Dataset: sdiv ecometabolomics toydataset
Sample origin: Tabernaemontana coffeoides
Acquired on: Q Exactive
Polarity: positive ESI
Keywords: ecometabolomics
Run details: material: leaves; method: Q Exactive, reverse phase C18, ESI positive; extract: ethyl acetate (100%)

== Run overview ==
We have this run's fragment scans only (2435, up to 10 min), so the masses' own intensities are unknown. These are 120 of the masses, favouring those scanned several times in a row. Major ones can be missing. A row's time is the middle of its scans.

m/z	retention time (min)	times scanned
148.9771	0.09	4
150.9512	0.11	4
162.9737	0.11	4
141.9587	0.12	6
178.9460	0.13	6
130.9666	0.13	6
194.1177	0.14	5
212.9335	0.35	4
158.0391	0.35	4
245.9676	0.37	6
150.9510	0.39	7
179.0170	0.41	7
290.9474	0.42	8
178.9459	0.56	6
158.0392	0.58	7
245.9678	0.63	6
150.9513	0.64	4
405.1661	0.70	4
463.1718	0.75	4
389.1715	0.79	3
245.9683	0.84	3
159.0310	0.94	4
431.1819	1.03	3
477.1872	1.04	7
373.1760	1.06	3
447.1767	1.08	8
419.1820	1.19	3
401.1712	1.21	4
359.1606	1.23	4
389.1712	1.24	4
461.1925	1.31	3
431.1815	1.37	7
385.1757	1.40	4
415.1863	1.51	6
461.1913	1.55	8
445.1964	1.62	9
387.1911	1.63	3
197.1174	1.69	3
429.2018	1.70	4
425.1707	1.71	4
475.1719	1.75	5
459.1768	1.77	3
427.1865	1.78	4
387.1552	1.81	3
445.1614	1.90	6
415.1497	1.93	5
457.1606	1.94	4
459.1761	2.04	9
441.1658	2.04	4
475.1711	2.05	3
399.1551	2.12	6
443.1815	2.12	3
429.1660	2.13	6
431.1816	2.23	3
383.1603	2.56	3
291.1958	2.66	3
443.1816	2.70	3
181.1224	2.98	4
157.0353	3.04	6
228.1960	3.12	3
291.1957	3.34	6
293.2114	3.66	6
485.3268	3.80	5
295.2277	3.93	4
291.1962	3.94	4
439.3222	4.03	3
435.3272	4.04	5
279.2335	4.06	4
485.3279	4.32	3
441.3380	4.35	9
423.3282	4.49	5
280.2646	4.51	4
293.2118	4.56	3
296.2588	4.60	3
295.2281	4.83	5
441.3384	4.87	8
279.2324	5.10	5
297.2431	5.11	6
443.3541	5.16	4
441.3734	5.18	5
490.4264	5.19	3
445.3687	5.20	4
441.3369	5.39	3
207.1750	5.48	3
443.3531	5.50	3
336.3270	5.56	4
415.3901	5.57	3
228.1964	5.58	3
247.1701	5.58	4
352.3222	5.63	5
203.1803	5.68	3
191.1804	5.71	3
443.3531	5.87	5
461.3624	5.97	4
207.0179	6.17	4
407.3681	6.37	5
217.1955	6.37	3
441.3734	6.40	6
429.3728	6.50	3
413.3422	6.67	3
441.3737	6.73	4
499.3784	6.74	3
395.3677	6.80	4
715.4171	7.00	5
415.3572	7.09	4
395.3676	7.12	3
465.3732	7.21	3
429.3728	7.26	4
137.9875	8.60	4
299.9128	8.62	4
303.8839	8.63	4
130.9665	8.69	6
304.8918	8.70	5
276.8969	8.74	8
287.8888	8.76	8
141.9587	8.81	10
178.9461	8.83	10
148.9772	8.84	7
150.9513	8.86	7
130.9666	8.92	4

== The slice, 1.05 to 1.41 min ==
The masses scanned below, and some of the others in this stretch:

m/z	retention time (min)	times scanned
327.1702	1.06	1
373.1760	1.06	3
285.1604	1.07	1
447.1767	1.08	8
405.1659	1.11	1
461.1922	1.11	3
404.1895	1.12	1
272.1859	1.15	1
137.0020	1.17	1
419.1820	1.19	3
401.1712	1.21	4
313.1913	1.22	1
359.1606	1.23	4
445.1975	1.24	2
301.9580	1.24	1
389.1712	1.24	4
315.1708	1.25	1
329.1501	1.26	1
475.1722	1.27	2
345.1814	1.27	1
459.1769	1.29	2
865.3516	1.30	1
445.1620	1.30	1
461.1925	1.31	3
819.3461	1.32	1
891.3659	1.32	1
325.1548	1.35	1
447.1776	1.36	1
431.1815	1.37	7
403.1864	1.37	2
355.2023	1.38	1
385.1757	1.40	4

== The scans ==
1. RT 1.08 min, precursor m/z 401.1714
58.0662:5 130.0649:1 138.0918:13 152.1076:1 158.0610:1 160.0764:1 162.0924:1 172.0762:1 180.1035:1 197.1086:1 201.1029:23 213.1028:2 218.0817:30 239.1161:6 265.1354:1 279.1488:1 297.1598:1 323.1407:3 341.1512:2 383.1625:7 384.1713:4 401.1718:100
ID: Losses from the precursor: H2O to 383.1625. Best ion formula, uncertain: C21H25N2O6+.

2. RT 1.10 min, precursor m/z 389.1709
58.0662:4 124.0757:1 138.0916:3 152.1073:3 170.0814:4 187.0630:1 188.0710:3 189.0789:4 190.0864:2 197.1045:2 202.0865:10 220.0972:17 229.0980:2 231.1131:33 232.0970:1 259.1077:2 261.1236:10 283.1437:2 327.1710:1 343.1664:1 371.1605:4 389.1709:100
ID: Assigned ions: 371.1605 C20H23N2O5+, 261.1236 C14H17N2O3+, 231.1131 C13H15N2O2+, 220.0972 C12H14NO3+, 202.0865 C12H12NO2+, 170.0814 C8H12NO3+. Ion C20H25N2O6+, likely [M+H]+ of C20H24N2O6; structure open.

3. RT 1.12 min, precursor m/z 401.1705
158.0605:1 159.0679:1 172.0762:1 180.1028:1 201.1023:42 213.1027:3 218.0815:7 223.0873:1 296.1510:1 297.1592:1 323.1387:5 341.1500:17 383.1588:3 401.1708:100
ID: Losses from the precursor: C2H4O2 to 341.1500. Ion C21H25N2O6+, likely [M+H]+ of C21H24N2O6; structure open.

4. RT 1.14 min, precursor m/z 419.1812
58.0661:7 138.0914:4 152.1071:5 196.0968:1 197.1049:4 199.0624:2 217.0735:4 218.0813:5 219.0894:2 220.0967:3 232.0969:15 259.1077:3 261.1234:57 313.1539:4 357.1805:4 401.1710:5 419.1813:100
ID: Best ion formula, uncertain: C21H27N2O7+. Another ion of the same compound would help confirm this.

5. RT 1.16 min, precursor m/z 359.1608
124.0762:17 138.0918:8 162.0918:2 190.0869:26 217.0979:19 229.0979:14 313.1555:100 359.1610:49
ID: Ion C19H23N2O5+, likely [M+H]+ of C19H22N2O5; structure open.

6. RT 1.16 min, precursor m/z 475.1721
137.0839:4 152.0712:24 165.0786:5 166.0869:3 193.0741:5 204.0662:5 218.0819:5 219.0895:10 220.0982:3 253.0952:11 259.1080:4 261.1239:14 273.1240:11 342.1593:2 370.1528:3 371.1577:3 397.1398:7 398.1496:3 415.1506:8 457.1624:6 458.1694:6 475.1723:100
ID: Losses from the precursor: H2O to 457.1624, C2H4O2 to 415.1506. Tentative formulas, best first: C23H27N2O9+ 0.48.

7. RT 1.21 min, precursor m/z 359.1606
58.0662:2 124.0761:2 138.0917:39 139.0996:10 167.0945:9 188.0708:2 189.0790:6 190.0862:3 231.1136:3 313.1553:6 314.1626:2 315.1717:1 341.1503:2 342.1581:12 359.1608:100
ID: Ion C19H23N2O5+, likely [M+H]+ of C19H22N2O5; structure open.
Ranked candidates for C19H22N2O5 [M+H]+:
14,15-dihydroxygelsenicine, CCC1=NC2CC3(C(=O)N(OC)c4ccccc43)C3OCC2C1(O)C3O: 0.04
CCC1=NC2CC3(C(=O)N(OC)c4cc(O)ccc43)C3OCC2C1C3O: 0.04
CCC1=NC2CC3(C(=O)N(O)c4cc(OC)ccc43)C3OCC2C1C3O (in silico): 0.03
none of these: 0.89

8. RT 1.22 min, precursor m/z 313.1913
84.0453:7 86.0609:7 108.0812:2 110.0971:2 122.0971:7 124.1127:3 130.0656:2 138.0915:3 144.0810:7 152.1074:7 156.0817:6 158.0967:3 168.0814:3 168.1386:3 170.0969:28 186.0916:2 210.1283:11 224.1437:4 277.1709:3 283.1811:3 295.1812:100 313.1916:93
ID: Ion formula C19H25N2O2+; adduct and structure open.

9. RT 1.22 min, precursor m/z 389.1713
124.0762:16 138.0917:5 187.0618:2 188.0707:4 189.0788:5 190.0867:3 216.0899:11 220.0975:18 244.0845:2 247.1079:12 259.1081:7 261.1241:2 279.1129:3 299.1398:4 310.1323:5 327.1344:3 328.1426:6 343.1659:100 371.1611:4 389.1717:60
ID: Ion C20H25N2O6+, likely [M+H]+ of C20H24N2O6; structure open. Class: Indoles and derivatives.

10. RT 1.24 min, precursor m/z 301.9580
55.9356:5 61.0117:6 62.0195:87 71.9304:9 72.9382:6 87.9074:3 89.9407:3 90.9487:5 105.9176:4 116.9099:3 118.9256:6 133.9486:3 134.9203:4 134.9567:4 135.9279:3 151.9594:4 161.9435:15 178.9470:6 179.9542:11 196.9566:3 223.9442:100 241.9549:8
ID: Reads as inorganic or metal-containing ion.

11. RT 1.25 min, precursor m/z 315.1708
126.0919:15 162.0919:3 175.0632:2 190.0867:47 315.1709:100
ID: Ion C18H23N2O3+, likely [M+H]+ of C18H22N2O3; structure open.

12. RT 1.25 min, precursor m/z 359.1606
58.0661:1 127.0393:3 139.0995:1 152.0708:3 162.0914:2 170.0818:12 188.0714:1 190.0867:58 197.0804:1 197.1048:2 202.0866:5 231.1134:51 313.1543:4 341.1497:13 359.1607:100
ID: Peaks explained: 341.1497 C19H21N2O4+, 231.1134 C13H15N2O2+, 190.0867 C11H12NO2+. Ion formula C19H23N2O5+; adduct and structure open. Class: Indoles and derivatives.

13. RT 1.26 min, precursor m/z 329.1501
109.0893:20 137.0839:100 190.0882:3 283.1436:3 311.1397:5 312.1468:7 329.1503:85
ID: Ion C18H21N2O4+, likely [M+H]+ of C18H20N2O4; structure open.

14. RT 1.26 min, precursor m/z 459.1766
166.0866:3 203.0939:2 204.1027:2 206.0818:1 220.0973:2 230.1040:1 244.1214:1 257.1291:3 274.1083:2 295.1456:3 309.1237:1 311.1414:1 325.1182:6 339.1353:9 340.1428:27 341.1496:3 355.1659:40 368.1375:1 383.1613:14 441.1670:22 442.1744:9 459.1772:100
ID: Losses from the precursor: H2O to 441.1670. Ion C23H27N2O8+, likely [M+H]+ of C23H26N2O8; structure open.

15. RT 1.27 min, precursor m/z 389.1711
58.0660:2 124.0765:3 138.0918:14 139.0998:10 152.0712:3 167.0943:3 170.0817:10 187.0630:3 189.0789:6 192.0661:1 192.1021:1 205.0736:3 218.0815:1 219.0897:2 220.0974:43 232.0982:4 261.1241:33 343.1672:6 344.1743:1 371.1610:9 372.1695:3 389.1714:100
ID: Ion C20H25N2O6+, likely [M+H]+ of C20H24N2O6; structure open.

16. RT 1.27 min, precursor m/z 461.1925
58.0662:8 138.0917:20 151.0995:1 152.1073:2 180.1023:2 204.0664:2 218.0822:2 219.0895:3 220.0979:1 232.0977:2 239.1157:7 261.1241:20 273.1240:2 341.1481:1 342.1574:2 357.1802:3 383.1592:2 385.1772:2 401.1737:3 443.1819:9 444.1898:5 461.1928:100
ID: Losses from the precursor: H2O to 443.1819, C2H4O2 to 401.1737. Best ion formula, uncertain: C23H29N2O8+. A better scan would help confirm this.

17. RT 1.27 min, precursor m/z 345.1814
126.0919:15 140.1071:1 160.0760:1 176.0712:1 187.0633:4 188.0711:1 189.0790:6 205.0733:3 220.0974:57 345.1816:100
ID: Assigned ions: 220.0974 C12H14NO3+, 126.0919 C7H12NO+. Ion C19H25N2O4+, likely [M+H]+ of C19H24N2O4; structure open.

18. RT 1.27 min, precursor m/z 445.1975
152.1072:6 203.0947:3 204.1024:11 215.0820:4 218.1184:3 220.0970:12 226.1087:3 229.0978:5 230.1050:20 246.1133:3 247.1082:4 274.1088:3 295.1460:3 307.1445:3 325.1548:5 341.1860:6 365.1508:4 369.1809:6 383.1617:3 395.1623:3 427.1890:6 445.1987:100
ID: Ion C23H29N2O7+, likely [M+H]+ of C23H28N2O7; structure open.

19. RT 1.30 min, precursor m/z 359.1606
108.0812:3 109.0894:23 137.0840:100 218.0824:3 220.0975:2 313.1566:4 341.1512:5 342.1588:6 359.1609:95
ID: Best ion formula, uncertain: C19H23N2O5+.

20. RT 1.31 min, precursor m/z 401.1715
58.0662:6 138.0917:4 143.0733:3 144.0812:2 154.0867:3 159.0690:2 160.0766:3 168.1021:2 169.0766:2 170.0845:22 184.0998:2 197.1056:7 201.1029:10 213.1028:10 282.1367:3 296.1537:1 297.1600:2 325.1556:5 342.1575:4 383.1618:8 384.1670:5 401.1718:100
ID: Losses from the precursor: H2O to 383.1618. Best ion formula, uncertain: C21H25N2O6+.

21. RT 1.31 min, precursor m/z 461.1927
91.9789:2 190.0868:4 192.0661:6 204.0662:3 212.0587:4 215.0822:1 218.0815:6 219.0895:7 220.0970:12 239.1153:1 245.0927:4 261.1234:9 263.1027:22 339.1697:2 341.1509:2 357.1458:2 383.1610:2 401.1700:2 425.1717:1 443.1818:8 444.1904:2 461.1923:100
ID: Ion C23H29N2O8+, likely [M+H]+ of C23H28N2O8; structure open. Class: Indoles and derivatives.

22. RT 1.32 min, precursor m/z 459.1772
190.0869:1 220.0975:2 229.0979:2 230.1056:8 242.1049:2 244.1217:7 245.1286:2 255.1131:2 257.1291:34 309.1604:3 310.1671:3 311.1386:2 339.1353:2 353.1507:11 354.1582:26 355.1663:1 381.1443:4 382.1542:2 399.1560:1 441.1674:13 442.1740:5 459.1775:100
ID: Losses from the precursor: H2O to 441.1674. Ion C23H27N2O8+, likely [M+H]+ of C23H26N2O8; structure open. A better scan would help confirm this.

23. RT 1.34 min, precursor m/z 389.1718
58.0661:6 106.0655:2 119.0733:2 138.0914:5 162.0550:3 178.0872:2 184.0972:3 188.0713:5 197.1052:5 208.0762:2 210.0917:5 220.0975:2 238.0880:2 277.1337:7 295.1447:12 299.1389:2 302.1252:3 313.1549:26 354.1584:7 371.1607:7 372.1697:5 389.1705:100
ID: Losses from the precursor: H2O to 371.1607. Fragments: 371.1607 C20H23N2O5+, 313.1549 C18H21N2O3+, 295.1447 C18H19N2O2+. Ion C20H25N2O6+, likely [M+H]+ of C20H24N2O6; structure open.
Ranked candidates for C20H24N2O6 [M+H]+:
COc1ccc2c3c1OC1C(=NOCC(=O)O)CCC4(O)C(C2)N(C)CCC314: 0.39
COc1ccc2c3c1OC1=C(NOCC(=O)O)CCC4(O)C(C2)N(C)CCC134: 0.04
none of these: 0.57

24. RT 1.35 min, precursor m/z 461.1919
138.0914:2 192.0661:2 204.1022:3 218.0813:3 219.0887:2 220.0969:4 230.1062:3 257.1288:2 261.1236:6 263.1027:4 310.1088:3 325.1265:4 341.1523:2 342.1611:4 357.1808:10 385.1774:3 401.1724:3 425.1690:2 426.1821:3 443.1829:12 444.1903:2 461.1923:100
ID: Losses from the precursor: H2O to 443.1829, C2H4O2 to 401.1724. Best ion formula, uncertain: C23H29N2O8+.

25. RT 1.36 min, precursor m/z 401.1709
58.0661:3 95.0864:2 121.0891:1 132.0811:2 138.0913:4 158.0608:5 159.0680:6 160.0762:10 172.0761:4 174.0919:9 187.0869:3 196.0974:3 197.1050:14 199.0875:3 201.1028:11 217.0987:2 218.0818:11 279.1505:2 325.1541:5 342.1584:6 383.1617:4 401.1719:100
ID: Ion C21H25N2O6+, likely [M+H]+ of C21H24N2O6; structure open.

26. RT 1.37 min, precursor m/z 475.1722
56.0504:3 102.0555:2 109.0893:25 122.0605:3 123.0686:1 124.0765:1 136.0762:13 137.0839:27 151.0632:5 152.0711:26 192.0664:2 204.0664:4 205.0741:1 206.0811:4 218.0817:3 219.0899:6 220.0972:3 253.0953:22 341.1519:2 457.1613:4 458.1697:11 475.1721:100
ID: Losses from the precursor: H2O to 457.1613. Small ions: 102.0555 C4H8NO2+, 56.0504 C3H6N+. Tentative formulas, best first: C23H27N2O9+ 0.48.

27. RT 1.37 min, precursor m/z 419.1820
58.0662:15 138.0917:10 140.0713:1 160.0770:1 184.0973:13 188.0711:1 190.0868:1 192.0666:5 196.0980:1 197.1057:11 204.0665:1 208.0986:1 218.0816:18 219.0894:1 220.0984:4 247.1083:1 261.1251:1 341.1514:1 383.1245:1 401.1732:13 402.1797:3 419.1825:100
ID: Losses from the precursor: H2O to 401.1732. Best ion formula, uncertain: C21H27N2O7+.

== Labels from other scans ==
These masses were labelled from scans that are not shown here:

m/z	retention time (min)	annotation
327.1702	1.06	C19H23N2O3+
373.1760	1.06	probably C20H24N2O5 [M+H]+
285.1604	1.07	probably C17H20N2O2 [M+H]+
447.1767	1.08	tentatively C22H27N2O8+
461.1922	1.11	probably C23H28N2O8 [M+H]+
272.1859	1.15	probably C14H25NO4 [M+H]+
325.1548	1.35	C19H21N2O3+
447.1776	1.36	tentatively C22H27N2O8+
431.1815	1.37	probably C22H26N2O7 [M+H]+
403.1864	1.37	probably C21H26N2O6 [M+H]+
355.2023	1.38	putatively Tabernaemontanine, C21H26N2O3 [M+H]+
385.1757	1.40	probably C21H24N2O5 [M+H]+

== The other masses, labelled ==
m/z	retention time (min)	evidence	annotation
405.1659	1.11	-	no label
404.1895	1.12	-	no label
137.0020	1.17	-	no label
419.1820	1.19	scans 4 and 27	tentatively C21H27N2O7+
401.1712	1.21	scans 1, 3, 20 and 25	probably C21H24N2O6 [M+H]+
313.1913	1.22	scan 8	C19H25N2O2+
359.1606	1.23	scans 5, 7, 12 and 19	probably C19H22N2O5 [M+H]+
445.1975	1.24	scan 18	probably C23H28N2O7 [M+H]+
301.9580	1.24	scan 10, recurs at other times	probably an inorganic or metal-containing ion (perhaps background, or a peak's tail)
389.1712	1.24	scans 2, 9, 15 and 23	probably C20H24N2O6 [M+H]+
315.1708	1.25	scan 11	probably C18H22N2O3 [M+H]+
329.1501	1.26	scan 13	probably C18H20N2O4 [M+H]+
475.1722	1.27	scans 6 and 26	no label
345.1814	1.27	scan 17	probably C19H24N2O4 [M+H]+
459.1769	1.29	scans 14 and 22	probably C23H26N2O8 [M+H]+
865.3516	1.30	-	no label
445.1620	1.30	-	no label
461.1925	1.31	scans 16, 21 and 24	probably C23H28N2O8 [M+H]+
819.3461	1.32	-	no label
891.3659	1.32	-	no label